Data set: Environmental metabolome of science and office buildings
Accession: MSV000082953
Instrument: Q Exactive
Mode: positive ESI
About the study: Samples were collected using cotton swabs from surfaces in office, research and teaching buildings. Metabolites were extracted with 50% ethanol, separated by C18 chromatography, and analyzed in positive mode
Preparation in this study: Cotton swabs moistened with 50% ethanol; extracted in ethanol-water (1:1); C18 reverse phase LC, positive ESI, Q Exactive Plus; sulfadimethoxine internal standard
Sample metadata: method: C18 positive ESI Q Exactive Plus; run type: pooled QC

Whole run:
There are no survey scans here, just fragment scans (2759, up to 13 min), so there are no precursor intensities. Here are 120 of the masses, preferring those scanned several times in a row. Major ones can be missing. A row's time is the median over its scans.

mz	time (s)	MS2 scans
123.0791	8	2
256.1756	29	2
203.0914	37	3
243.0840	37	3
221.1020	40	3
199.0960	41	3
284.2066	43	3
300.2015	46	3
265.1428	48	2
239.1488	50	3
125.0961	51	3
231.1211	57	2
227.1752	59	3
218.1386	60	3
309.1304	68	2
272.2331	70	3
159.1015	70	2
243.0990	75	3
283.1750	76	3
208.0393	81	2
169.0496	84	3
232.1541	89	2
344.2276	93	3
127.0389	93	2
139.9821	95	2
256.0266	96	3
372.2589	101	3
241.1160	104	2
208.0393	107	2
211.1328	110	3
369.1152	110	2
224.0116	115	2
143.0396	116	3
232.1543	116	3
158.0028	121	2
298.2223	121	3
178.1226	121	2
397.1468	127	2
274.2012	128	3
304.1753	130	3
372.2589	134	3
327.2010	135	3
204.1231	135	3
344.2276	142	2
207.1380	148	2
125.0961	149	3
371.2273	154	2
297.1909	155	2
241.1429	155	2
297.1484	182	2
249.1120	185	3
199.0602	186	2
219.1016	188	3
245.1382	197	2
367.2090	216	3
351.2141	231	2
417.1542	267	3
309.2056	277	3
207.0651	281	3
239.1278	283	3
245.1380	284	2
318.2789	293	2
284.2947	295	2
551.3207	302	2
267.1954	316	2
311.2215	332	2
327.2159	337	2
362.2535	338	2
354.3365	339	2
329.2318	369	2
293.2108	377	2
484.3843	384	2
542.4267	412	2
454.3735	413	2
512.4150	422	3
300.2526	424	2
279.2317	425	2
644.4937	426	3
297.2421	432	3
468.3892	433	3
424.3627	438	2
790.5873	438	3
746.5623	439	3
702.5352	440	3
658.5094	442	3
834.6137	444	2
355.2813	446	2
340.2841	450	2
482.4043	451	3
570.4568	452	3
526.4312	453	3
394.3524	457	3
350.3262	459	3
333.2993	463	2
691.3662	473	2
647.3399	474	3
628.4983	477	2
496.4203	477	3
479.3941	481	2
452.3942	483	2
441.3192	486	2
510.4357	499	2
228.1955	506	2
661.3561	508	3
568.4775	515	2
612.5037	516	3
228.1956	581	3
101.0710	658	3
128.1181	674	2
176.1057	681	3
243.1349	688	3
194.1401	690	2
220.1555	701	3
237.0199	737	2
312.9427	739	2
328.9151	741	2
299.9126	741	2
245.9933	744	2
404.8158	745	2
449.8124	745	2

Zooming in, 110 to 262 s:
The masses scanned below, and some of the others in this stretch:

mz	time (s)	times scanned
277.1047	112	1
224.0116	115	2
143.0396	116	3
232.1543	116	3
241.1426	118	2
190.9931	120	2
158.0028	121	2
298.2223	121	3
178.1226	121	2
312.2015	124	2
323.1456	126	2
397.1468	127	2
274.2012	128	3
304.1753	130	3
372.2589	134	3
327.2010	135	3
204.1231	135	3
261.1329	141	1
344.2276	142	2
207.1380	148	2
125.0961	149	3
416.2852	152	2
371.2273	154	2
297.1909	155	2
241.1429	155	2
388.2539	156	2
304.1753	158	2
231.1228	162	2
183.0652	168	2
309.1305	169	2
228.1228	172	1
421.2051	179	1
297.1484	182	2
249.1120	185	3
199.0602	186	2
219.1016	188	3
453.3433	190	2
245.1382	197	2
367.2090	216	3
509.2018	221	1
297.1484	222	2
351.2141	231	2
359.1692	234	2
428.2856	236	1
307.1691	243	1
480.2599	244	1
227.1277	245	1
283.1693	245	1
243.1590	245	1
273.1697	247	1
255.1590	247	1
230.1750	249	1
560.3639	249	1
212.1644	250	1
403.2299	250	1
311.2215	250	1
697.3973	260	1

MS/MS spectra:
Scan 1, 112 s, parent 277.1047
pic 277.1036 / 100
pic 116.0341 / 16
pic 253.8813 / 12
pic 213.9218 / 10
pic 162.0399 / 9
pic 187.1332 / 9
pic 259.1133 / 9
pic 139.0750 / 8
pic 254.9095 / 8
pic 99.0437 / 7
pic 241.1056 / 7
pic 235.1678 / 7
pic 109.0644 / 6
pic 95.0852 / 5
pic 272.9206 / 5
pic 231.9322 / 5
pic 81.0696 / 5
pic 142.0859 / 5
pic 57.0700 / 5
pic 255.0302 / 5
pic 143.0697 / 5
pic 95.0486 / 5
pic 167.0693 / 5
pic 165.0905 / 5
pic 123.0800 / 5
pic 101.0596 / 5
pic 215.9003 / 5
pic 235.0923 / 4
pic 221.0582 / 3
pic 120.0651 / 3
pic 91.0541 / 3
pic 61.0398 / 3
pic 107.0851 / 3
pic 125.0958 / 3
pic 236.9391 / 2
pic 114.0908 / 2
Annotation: Tentative composition C13H18NaO5+. A better scan would help confirm this.

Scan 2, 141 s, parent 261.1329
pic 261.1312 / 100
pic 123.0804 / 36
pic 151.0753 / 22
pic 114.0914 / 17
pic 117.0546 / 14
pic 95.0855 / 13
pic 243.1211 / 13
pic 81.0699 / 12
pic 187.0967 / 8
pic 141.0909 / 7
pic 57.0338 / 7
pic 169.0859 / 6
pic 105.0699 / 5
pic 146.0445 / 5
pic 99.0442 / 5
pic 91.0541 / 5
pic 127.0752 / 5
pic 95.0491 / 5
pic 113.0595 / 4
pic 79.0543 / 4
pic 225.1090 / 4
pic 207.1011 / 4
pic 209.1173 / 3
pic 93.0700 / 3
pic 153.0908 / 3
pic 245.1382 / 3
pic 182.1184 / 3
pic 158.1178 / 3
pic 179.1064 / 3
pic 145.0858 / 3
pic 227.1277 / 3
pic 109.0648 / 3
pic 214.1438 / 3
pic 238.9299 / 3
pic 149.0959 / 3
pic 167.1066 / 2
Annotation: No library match. No formula scored well. Neutral losses: C6H12O6 to 81.0699. Low-mass fragments fit 169.0859 C9H13O3+, 167.1066 C10H15O2+, 158.1178 C8H16NO2+, 145.0858 C7H13O3+, 141.0909 C8H13O2+, 127.0752 C7H11O2+, 123.0804 C8H11O+, 117.0546 C5H9O3+, 114.0914 C6H12NO+, 113.0595 C6H9O2+, 109.0648 C7H9O+, 99.0442 C5H7O2+, 95.0855 C7H11+, 95.0491 C6H7O+, 93.0700 C7H9+, 81.0699 C6H9+, 79.0543 C6H7+, 57.0338 C3H5O+.

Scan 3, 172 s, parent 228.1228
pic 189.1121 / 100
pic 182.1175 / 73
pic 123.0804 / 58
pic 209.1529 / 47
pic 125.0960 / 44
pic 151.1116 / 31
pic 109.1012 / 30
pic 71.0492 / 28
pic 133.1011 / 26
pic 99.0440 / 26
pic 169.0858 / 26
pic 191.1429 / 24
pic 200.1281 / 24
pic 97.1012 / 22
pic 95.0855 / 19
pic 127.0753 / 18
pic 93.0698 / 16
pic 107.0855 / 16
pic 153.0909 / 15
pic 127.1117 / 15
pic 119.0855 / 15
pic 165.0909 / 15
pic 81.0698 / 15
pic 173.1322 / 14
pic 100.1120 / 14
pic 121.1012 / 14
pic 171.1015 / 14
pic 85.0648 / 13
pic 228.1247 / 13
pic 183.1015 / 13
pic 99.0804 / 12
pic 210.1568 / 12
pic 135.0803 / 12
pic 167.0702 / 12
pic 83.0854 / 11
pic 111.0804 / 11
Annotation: Ion formula C11H18NO4+; adduct and structure open.
Fragment ions:
  m/z 71.0492 C4H7O+
  m/z 81.0698 C6H9+
  m/z 83.0854 C6H11+
  m/z 85.0648 C5H9O+
  m/z 93.0698 C7H9+
  m/z 95.0855 C7H11+
  m/z 97.1012 C7H13+
  m/z 99.0440 C5H7O2+
  m/z 99.0804 C6H11O+
  m/z 100.1120 C6H14N+
  m/z 107.0855 C8H11+
  m/z 109.1012 C8H13+
  m/z 111.0804 C7H11O+
  m/z 119.0855 C9H11+
  m/z 121.1012 C9H13+
  m/z 123.0804 C8H11O+
  m/z 125.0960 C8H13O+
  m/z 127.0753 C7H11O2+
  m/z 127.1117 C8H15O+
  m/z 133.1011 C10H13+ (loss of CH5NO4)
  m/z 135.0803 C9H11O+ (loss of C2H7NO3)
  m/z 151.1116 C10H15O+ (loss of CH3NO3)
  m/z 153.0909 C9H13O2+ (loss of C2H5NO2)
  m/z 165.0909 C10H13O2+ (loss of CH5NO2)
  m/z 167.0702 C9H11O3+ (loss of C2H7NO)
  m/z 169.0858 C9H13O3+ (loss of C2H5NO)
  m/z 171.1015 C9H15O3+ (loss of C2H3NO)
  m/z 182.1175 C10H16NO2+ (loss of CH2O2)
  m/z 183.1015 C10H15O3+ (loss of CH3NO)
  m/z 189.1121 C9H17O4+ (loss of C2HN)
  m/z 200.1281 C10H18NO3+ (loss of CO)
  m/z 228.1247 C11H18NO4+ precursor

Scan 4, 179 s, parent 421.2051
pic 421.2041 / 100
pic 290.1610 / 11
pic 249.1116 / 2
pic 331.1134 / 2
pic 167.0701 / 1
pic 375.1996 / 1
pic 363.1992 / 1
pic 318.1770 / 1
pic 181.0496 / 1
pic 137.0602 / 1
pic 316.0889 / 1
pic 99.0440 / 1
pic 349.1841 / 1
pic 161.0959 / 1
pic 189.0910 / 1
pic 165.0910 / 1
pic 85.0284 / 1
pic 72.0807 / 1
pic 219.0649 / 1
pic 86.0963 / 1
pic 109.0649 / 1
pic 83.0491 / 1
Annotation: Tentative composition C17H34NaO10+. This ion alone may not settle the call.

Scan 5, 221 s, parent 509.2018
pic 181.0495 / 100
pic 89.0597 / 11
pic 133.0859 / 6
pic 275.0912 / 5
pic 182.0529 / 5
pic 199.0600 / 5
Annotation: C25H33O11+; most likely C25H32O11 as [M+H]+. No structure assigned.
Ranked candidates for C25H32O11 [M+H]+:
  COc1cc(C(=O)OCC2OC(Oc3cc(C)c(O)cc3C(C)C)C(O)C(O)C2O)cc(OC)c1O (in silico) 12%
  not listed 88%
Fragment ions:
  m/z 89.0597 C4H9O2+
  m/z 133.0859 C6H13O3+
  m/z 181.0495 C9H9O4+
  m/z 199.0600 C9H11O5+
  m/z 275.0912 C15H15O5+

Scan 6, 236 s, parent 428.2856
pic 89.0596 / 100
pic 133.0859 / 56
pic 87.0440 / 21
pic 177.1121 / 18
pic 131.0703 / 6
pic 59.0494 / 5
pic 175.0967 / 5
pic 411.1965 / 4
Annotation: C19H42NO9+; most likely C19H38O9 as [M+NH4]+. No structure assigned.
Fragment ions:
  m/z 59.0494 C3H7O+
  m/z 87.0440 C4H7O2+
  m/z 89.0596 C4H9O2+
  m/z 131.0703 C6H11O3+
  m/z 133.0859 C6H13O3+
  m/z 175.0967 C8H15O4+
  m/z 177.1121 C8H17O4+

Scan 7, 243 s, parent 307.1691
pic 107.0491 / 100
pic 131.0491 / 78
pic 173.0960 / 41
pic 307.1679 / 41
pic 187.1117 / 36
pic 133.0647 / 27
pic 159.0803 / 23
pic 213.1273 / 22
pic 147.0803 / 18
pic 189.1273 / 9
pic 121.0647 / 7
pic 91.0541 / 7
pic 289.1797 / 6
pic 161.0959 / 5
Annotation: Ion formula C21H23O2+; adduct and structure open.
Fragment ions:
  m/z 91.0541 C7H7+
  m/z 107.0491 C7H7O+
  m/z 121.0647 C8H9O+
  m/z 131.0491 C9H7O+
  m/z 133.0647 C9H9O+
  m/z 147.0803 C10H11O+
  m/z 159.0803 C11H11O+
  m/z 161.0959 C11H13O+
  m/z 173.0960 C12H13O+
  m/z 187.1117 C13H15O+
  m/z 189.1273 C13H17O+
  m/z 213.1273 C15H17O+ (loss of C6H6O)
  m/z 307.1679 C21H23O2+ precursor

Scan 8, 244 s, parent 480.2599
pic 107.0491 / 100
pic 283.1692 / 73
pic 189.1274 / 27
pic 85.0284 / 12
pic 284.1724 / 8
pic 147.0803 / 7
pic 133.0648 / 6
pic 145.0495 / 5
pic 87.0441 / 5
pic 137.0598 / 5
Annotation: Neutral formula C25H34O8 ([M+NH4]+); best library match 2-[1,7-bis(4-hydroxyphenyl)heptan-3-yloxy]-6-(hydroxymethyl)oxane-3,4,5-triol, SMILES OCC1OC(OC(CCCCc2ccc(O)cc2)CCc2ccc(O)cc2)C(O)C(O)C1O. Regioisomers cannot be ruled out by MS2. (Diarylheptanoids).
Fragment ions:
  m/z 85.0284 C4H5O2+
  m/z 107.0491 C7H7O+
  m/z 133.0648 C9H9O+
  m/z 145.0495 C6H9O4+
  m/z 147.0803 C10H11O+
  m/z 189.1274 C13H17O+
  m/z 283.1692 C19H23O2+

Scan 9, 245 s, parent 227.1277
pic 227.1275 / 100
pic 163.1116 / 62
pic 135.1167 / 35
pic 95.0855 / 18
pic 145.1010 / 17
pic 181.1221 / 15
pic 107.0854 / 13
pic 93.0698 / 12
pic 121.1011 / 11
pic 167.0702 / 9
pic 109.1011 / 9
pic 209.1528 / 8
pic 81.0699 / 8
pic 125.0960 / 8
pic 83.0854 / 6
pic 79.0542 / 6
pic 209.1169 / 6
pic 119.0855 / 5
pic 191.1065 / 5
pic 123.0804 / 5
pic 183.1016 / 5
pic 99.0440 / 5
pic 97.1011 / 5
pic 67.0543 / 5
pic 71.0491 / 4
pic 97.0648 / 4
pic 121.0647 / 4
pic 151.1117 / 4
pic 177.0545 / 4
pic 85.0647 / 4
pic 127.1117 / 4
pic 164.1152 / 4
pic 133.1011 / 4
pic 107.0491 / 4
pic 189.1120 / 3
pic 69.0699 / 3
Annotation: Ion formula C12H19O4+; adduct and structure open.
Fragment ions:
  m/z 67.0543 C5H7+
  m/z 69.0699 C5H9+
  m/z 71.0491 C4H7O+
  m/z 79.0542 C6H7+
  m/z 81.0699 C6H9+
  m/z 83.0854 C6H11+
  m/z 85.0647 C5H9O+
  m/z 93.0698 C7H9+
  m/z 95.0855 C7H11+
  m/z 97.0648 C6H9O+
  m/z 97.1011 C7H13+
  m/z 99.0440 C5H7O2+
  m/z 107.0491 C7H7O+
  m/z 107.0854 C8H11+
  m/z 109.1011 C8H13+
  m/z 119.0855 C9H11+
  m/z 121.0647 C8H9O+
  m/z 121.1011 C9H13+
  m/z 123.0804 C8H11O+
  m/z 125.0960 C8H13O+
  m/z 127.1117 C8H15O+
  m/z 133.1011 C10H13+ (loss of C2H6O4)
  m/z 135.1167 C10H15+ (loss of C2H4O4)
  m/z 145.1010 C11H13+
  m/z 151.1117 C10H15O+ (loss of C2H4O3)
  m/z 163.1116 C11H15O+ (loss of CH2O2 + H2O)
  m/z 167.0702 C9H11O3+ (loss of C3H8O)
  m/z 181.1221 C11H17O2+ (loss of CH2O2)
  m/z 183.1016 C10H15O3+ (loss of C2H4O)
  m/z 189.1120 C9H17O4+ (loss of C3H2)
  m/z 191.1065 C12H15O2+ (loss of 2 H2O)
  m/z 209.1169 C12H17O3+ (loss of H2O)
  m/z 227.1275 C12H19O4+ precursor

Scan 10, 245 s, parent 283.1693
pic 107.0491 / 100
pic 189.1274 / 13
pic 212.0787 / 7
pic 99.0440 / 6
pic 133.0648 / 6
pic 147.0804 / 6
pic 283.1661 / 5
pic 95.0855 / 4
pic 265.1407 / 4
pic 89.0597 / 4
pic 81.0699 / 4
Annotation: Ion formula C19H23O2+; adduct and structure open.
Ranked candidates for C19H24O3 [M+H-H2O]+:
  Centrolobol, Oc1ccc(CCCCC(O)CCc2ccc(O)cc2)cc1 10%
  not listed 90%
Fragment ions:
  m/z 81.0699 C6H9+
  m/z 95.0855 C7H11+
  m/z 99.0440 C5H7O2+
  m/z 107.0491 C7H7O+
  m/z 133.0648 C9H9O+
  m/z 147.0804 C10H11O+
  m/z 189.1274 C13H17O+ (loss of C6H6O)
  m/z 283.1661 C19H23O2+ precursor

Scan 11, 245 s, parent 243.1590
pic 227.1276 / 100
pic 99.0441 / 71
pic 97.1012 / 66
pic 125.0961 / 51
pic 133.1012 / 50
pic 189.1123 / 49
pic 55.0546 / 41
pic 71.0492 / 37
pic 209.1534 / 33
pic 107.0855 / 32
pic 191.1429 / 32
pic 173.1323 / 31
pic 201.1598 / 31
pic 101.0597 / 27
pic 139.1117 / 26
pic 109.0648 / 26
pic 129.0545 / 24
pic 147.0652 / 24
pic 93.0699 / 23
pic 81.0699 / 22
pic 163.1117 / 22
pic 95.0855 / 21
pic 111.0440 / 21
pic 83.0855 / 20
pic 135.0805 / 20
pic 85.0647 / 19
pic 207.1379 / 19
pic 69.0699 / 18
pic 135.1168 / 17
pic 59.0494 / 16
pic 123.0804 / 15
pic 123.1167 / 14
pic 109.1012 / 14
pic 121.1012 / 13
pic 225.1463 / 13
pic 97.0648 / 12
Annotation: C13H23O4+; most likely C13H22O4 as [M+H]+. No structure assigned.
Fragment ions:
  m/z 55.0546 C4H7+
  m/z 59.0494 C3H7O+
  m/z 69.0699 C5H9+
  m/z 71.0492 C4H7O+
  m/z 81.0699 C6H9+
  m/z 83.0855 C6H11+
  m/z 85.0647 C5H9O+
  m/z 93.0699 C7H9+
  m/z 95.0855 C7H11+
  m/z 97.0648 C6H9O+
  m/z 97.1012 C7H13+
  m/z 99.0441 C5H7O2+
  m/z 101.0597 C5H9O2+
  m/z 107.0855 C8H11+
  m/z 109.0648 C7H9O+
  m/z 109.1012 C8H13+
  m/z 111.0440 C6H7O2+
  m/z 121.1012 C9H13+
  m/z 123.0804 C8H11O+
  m/z 123.1167 C9H15+
  m/z 125.0961 C8H13O+
  m/z 129.0545 C6H9O3+
  m/z 133.1012 C10H13+
  m/z 135.1168 C10H15+
  m/z 139.1117 C9H15O+
  m/z 147.0652 C6H11O4+ (loss of C7H12)
  m/z 163.1117 C11H15O+
  m/z 189.1123 C9H17O4+ (loss of C4H6)
  m/z 207.1379 C13H19O2+ (loss of 2 H2O)
  m/z 227.1276 C12H19O4+ (loss of CH4)

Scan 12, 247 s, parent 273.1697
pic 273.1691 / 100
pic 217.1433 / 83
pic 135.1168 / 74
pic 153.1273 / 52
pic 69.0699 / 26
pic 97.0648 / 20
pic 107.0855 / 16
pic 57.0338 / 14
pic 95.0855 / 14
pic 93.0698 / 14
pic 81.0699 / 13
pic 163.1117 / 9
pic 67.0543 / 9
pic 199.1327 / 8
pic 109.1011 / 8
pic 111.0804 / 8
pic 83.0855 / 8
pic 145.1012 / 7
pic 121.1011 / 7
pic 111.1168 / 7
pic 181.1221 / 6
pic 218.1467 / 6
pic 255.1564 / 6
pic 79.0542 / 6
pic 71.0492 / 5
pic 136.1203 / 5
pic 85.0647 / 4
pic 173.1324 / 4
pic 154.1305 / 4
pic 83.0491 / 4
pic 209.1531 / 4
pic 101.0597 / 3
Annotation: C14H25O5+; most likely C14H24O5 as [M+H]+. No structure assigned.
Fragment ions:
  m/z 57.0338 C3H5O+
  m/z 67.0543 C5H7+
  m/z 69.0699 C5H9+
  m/z 71.0492 C4H7O+
  m/z 79.0542 C6H7+
  m/z 81.0699 C6H9+
  m/z 83.0491 C5H7O+
  m/z 83.0855 C6H11+
  m/z 85.0647 C5H9O+
  m/z 93.0698 C7H9+
  m/z 95.0855 C7H11+
  m/z 97.0648 C6H9O+
  m/z 101.0597 C5H9O2+
  m/z 107.0855 C8H11+
  m/z 109.1011 C8H13+
  m/z 111.0804 C7H11O+
  m/z 111.1168 C8H15+
  m/z 121.1011 C9H13+
  m/z 135.1168 C10H15+
  m/z 145.1012 C11H13+
  m/z 153.1273 C10H17O+
  m/z 163.1117 C11H15O+
  m/z 173.1324 C13H17+
  m/z 181.1221 C11H17O2+ (loss of C3H8O3)
  m/z 199.1327 C11H19O3+ (loss of C3H6O2)
  m/z 209.1531 C13H21O2+ (loss of CH2O2 + H2O)
  m/z 217.1433 C11H21O4+ (loss of C3H4O)
  m/z 273.1691 C14H25O5+ precursor

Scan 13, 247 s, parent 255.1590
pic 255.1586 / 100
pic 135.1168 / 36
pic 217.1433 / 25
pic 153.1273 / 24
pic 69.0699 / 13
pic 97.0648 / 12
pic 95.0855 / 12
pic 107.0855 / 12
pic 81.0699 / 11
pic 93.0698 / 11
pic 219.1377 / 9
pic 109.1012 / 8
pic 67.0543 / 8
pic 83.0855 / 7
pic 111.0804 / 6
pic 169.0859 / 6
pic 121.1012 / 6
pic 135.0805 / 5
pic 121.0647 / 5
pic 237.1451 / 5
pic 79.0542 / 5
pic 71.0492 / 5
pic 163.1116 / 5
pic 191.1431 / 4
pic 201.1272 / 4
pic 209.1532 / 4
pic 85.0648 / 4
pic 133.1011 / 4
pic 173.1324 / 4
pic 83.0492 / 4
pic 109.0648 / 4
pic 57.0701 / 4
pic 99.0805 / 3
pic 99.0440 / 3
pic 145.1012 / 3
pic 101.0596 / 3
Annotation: Comes out with scan 12, and the two masses fit one molecule, C14H24O5, as [M+H]+ there and [M+H-H2O]+ here. The ion is then C14H23O4+.
Fragment ions:
  m/z 57.0701 C4H9+
  m/z 67.0543 C5H7+
  m/z 69.0699 C5H9+
  m/z 71.0492 C4H7O+
  m/z 79.0542 C6H7+
  m/z 81.0699 C6H9+
  m/z 83.0492 C5H7O+
  m/z 83.0855 C6H11+
  m/z 85.0648 C5H9O+
  m/z 93.0698 C7H9+
  m/z 95.0855 C7H11+
  m/z 97.0648 C6H9O+
  m/z 99.0440 C5H7O2+
  m/z 99.0805 C6H11O+
  m/z 101.0596 C5H9O2+
  m/z 107.0855 C8H11+
  m/z 109.0648 C7H9O+
  m/z 109.1012 C8H13+
  m/z 111.0804 C7H11O+
  m/z 121.0647 C8H9O+
  m/z 121.1012 C9H13+
  m/z 133.1011 C10H13+
  m/z 135.0805 C9H11O+
  m/z 135.1168 C10H15+
  m/z 145.1012 C11H13+
  m/z 153.1273 C10H17O+
  m/z 163.1116 C11H15O+ (loss of C3H8O3)
  m/z 169.0859 C9H13O3+ (loss of C5H10O)
  m/z 173.1324 C13H17+
  m/z 191.1431 C13H19O+ (loss of CH2O2 + H2O)
  m/z 201.1272 C14H17O+ (loss of 3 H2O)
  m/z 209.1532 C13H21O2+ (loss of CH2O2)
  m/z 217.1433 C11H21O4+ (loss of C3H2)
  m/z 219.1377 C14H19O2+ (loss of 2 H2O)
  m/z 255.1586 C14H23O4+ precursor

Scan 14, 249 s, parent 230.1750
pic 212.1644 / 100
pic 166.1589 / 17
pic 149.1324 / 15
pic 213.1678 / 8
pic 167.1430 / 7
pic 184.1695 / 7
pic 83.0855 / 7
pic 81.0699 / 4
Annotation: C12H24NO3+; most likely C12H23NO3 as [M+H]+. No structure assigned. Likely class: Fatty Acyls.
Ranked candidates for C12H23NO3 [M+H]+:
  12-amino-12-oxododecanoic acid, NC(=O)CCCCCCCCCCC(=O)O (in silico) 21%
  not listed 79%
Fragment ions:
  m/z 81.0699 C6H9+
  m/z 83.0855 C6H11+
  m/z 149.1324 C11H17+
  m/z 166.1589 C11H20N+ (loss of CH2O2 + H2O)
  m/z 167.1430 C11H19O+ (loss of CH5NO2)
  m/z 184.1695 C11H22NO+ (loss of CH2O2)
  m/z 212.1644 C12H22NO2+ (loss of H2O)

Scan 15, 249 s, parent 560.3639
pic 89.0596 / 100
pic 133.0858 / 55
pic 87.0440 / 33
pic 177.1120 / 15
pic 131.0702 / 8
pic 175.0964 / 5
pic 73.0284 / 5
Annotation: C25H54NO12+; most likely C25H50O12 as [M+NH4]+. No structure assigned. Likely class: Organooxygen compounds.
Ranked candidates for C25H50O12 [M+NH4]+:
  C=CCOCCOCCOCCOCCOCCOCCOCCOCCOCCOCCOCCO 44%
  CC(C)(C)OC(=O)CCOCCOCCOCCOCCOCCOCCOCCOCCOCCO 5%
  C=C(C)OCCOCCOCCOCCOCCOCCOCCOCCOCCOCCOCCO (in silico) 3%
  not listed 48%
Fragment ions:
  m/z 73.0284 C3H5O2+
  m/z 87.0440 C4H7O2+
  m/z 89.0596 C4H9O2+
  m/z 131.0702 C6H11O3+
  m/z 133.0858 C6H13O3+
  m/z 175.0964 C8H15O4+
  m/z 177.1120 C8H17O4+

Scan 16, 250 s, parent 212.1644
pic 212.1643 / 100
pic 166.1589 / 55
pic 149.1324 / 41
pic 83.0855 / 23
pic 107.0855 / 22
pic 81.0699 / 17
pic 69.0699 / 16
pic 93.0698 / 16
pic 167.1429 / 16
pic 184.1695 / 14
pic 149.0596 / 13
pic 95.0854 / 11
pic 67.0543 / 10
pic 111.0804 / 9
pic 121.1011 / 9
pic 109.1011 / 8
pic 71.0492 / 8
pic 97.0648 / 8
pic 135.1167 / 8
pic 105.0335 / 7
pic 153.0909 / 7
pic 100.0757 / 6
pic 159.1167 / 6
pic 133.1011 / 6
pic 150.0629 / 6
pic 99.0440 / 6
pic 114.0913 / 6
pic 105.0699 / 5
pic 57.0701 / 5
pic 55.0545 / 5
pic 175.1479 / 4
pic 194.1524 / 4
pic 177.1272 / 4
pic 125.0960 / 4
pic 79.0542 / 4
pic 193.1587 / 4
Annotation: Comes out with scan 14, and the two masses fit one molecule, C12H23NO3, as [M+H]+ there and [M+H-H2O]+ here. So this ion is probably C12H22NO2+.
Fragment ions:
  m/z 55.0545 C4H7+
  m/z 57.0701 C4H9+
  m/z 67.0543 C5H7+
  m/z 69.0699 C5H9+
  m/z 71.0492 C4H7O+
  m/z 79.0542 C6H7+
  m/z 81.0699 C6H9+
  m/z 83.0855 C6H11+
  m/z 93.0698 C7H9+
  m/z 95.0854 C7H11+
  m/z 97.0648 C6H9O+
  m/z 99.0440 C5H7O2+
  m/z 100.0757 C5H10NO+
  m/z 105.0335 C7H5O+
  m/z 105.0699 C8H9+
  m/z 107.0855 C8H11+
  m/z 109.1011 C8H13+
  m/z 111.0804 C7H11O+
  m/z 114.0913 C6H12NO+ (loss of C6H10O)
  m/z 121.1011 C9H13+ (loss of C3H9NO2)
  m/z 125.0960 C8H13O+ (loss of C4H9NO)
  m/z 133.1011 C10H13+
  m/z 135.1167 C10H15+ (loss of C2H7NO2)
  m/z 149.1324 C11H17+ (loss of CH5NO2)
  m/z 153.0909 C9H13O2+ (loss of C3H9N)
  m/z 159.1167 C12H15+ (loss of 2 H2O + NH3)
  m/z 166.1589 C11H20N+ (loss of CH2O2)
  m/z 167.1429 C11H19O+ (loss of CH3NO)
  m/z 177.1272 C12H17O+ (loss of H2O + NH3)
  m/z 184.1695 C11H22NO+ (loss of CO)
  m/z 212.1643 C12H22NO2+ precursor

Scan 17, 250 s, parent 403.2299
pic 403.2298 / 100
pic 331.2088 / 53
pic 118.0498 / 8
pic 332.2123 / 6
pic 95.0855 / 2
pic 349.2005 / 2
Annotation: C18H36NaO8+; most likely C18H36O8 as [M+Na]+. No structure assigned. Likely class: Carboxylic acids and derivatives.
Fragment ions:
  m/z 95.0855 C7H11+
  m/z 331.2088 C15H32NaO6+ (loss of C3H4O2)
  m/z 403.2298 C18H36NaO8+ precursor

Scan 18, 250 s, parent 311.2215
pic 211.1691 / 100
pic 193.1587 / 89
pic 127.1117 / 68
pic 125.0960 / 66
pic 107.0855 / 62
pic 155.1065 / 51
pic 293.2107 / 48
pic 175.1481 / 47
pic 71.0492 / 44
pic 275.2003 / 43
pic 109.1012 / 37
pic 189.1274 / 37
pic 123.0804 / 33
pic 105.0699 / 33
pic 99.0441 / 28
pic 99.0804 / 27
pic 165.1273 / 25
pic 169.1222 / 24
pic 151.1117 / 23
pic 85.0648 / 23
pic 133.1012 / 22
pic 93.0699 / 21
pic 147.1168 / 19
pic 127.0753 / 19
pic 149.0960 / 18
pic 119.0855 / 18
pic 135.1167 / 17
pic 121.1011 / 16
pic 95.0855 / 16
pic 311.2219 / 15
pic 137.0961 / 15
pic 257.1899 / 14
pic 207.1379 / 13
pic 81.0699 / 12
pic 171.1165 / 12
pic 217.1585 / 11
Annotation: Ion formula C18H31O4+; adduct and structure open.
Fragment ions:
  m/z 71.0492 C4H7O+
  m/z 81.0699 C6H9+
  m/z 85.0648 C5H9O+
  m/z 93.0699 C7H9+
  m/z 95.0855 C7H11+
  m/z 99.0441 C5H7O2+
  m/z 99.0804 C6H11O+
  m/z 105.0699 C8H9+
  m/z 107.0855 C8H11+
  m/z 109.1012 C8H13+
  m/z 119.0855 C9H11+
  m/z 121.1011 C9H13+
  m/z 123.0804 C8H11O+
  m/z 125.0960 C8H13O+
  m/z 127.0753 C7H11O2+
  m/z 127.1117 C8H15O+
  m/z 133.1012 C10H13+
  m/z 135.1167 C10H15+
  m/z 137.0961 C9H13O+
  m/z 147.1168 C11H15+
  m/z 149.0960 C10H13O+
  m/z 151.1117 C10H15O+
  m/z 155.1065 C9H15O2+
  m/z 165.1273 C11H17O+
  m/z 169.1222 C10H17O2+
  m/z 171.1165 C13H15+
  m/z 175.1481 C13H19+
  m/z 193.1587 C13H21O+
  m/z 207.1379 C13H19O2+
  m/z 211.1691 C13H23O2+
  m/z 217.1585 C15H21O+
  m/z 257.1899 C18H25O+ (loss of 3 H2O)
  m/z 275.2003 C18H27O2+ (loss of 2 H2O)
  m/z 293.2107 C18H29O3+ (loss of H2O)
  m/z 311.2219 C18H31O4+ precursor

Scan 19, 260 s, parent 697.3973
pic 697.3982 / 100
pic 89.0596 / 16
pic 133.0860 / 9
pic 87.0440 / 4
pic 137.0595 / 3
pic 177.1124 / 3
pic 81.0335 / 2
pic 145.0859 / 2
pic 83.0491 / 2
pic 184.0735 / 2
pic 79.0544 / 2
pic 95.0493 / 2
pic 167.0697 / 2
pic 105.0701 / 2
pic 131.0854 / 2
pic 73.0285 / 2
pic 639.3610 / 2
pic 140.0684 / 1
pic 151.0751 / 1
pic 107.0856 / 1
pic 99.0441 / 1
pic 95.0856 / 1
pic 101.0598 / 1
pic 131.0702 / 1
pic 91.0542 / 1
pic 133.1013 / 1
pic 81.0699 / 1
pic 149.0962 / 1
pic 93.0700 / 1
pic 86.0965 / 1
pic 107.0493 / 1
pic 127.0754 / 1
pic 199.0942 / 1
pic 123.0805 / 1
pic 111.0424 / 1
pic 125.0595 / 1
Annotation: C31H62NaO15+; most likely C31H62O15 as [M+Na]+. No structure assigned. This ion alone may not settle the call.
Fragment ions:
  m/z 73.0285 C3H5O2+
  m/z 79.0544 C6H7+
  m/z 81.0335 C5H5O+
  m/z 81.0699 C6H9+
  m/z 83.0491 C5H7O+
  m/z 87.0440 C4H7O2+
  m/z 89.0596 C4H9O2+
  m/z 91.0542 C7H7+
  m/z 93.0700 C7H9+
  m/z 95.0493 C6H7O+
  m/z 95.0856 C7H11+
  m/z 99.0441 C5H7O2+
  m/z 101.0598 C5H9O2+
  m/z 105.0701 C8H9+
  m/z 107.0493 C7H7O+
  m/z 107.0856 C8H11+
  m/z 111.0424 C4H8NaO2+
  m/z 123.0805 C8H11O+
  m/z 125.0595 C7H9O2+
  m/z 127.0754 C7H11O2+
  m/z 131.0702 C6H11O3+
  m/z 131.0854 C10H11+
  m/z 133.0860 C6H13O3+
  m/z 133.1013 C10H13+
  m/z 137.0595 C8H9O2+
  m/z 145.0859 C7H13O3+
  m/z 149.0962 C10H13O+
  m/z 151.0751 C9H11O2+
  m/z 167.0697 C9H11O3+
  m/z 177.1124 C8H17O4+
  m/z 199.0942 C8H16NaO4+
  m/z 697.3982 C31H62NaO15+ precursor

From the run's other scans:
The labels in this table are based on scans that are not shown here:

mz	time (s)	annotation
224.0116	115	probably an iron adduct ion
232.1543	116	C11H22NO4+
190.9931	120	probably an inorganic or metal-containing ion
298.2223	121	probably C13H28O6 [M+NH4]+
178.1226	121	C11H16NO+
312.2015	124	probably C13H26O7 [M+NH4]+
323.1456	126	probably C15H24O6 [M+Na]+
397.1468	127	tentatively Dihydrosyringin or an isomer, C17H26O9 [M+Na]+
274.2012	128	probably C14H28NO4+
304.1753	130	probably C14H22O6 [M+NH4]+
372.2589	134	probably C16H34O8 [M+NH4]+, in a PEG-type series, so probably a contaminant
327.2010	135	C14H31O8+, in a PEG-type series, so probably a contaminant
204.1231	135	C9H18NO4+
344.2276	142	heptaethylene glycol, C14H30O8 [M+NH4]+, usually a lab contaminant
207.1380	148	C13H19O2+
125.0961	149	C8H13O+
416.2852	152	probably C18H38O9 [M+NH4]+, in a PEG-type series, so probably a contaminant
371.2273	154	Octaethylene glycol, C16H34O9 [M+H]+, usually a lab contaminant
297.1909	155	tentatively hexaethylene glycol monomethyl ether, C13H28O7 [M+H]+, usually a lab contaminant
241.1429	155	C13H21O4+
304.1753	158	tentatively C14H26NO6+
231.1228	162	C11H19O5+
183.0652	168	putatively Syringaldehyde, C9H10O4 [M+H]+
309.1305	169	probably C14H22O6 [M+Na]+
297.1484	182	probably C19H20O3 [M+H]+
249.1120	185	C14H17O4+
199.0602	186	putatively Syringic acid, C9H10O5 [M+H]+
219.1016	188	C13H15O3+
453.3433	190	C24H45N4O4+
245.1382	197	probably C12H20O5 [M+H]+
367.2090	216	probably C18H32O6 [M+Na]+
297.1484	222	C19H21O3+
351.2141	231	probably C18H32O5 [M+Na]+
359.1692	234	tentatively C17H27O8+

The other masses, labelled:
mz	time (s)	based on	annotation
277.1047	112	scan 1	tentatively C13H18NaO5+
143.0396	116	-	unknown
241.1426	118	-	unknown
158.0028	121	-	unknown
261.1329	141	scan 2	unknown
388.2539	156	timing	probably [M+NH4]+ of the molecule that gives 371.2273 (Octaethylene glycol), usually a lab contaminant
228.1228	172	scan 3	C11H18NO4+
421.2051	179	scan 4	tentatively C17H34NaO10+
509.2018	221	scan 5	probably C25H32O11 [M+H]+
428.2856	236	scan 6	probably C19H38O9 [M+NH4]+
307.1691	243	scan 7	C21H23O2+
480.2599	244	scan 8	putatively 2-[1,7-bis(4-hydroxyphenyl)heptan-3-yloxy]-6-(hydroxymethyl)oxane-3,4,5-triol or an isomer, C25H34O8 [M+NH4]+
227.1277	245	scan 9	C12H19O4+
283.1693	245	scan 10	C19H23O2+
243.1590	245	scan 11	probably C13H22O4 [M+H]+
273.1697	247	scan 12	probably C14H24O5 [M+H]+
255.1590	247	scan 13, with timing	probably [M+H-H2O]+ of the molecule that gives 273.1697 (C14H24O5)
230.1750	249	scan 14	probably C12H23NO3 [M+H]+
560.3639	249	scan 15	probably C25H50O12 [M+NH4]+
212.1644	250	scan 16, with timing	probably [M+H-H2O]+ of the molecule that gives 230.1750 (C12H23NO3)
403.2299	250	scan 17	probably C18H36O8 [M+Na]+
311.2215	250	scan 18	C18H31O4+
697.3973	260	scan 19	probably C31H62O15 [M+Na]+

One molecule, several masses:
- At 154 s, 2 masses probably come from one molecule, Octaethylene glycol (C16H34O9), usually a lab contaminant: 371.2273 [M+H]+ and 388.2539 [M+NH4]+.
- At 247 s, 2 masses probably come from one molecule, C14H24O5: 273.1697 [M+H]+ and 255.1590 [M+H-H2O]+.
- At 249 s, 2 masses probably come from one molecule, C12H23NO3: 230.1750 [M+H]+ and 212.1644 [M+H-H2O]+.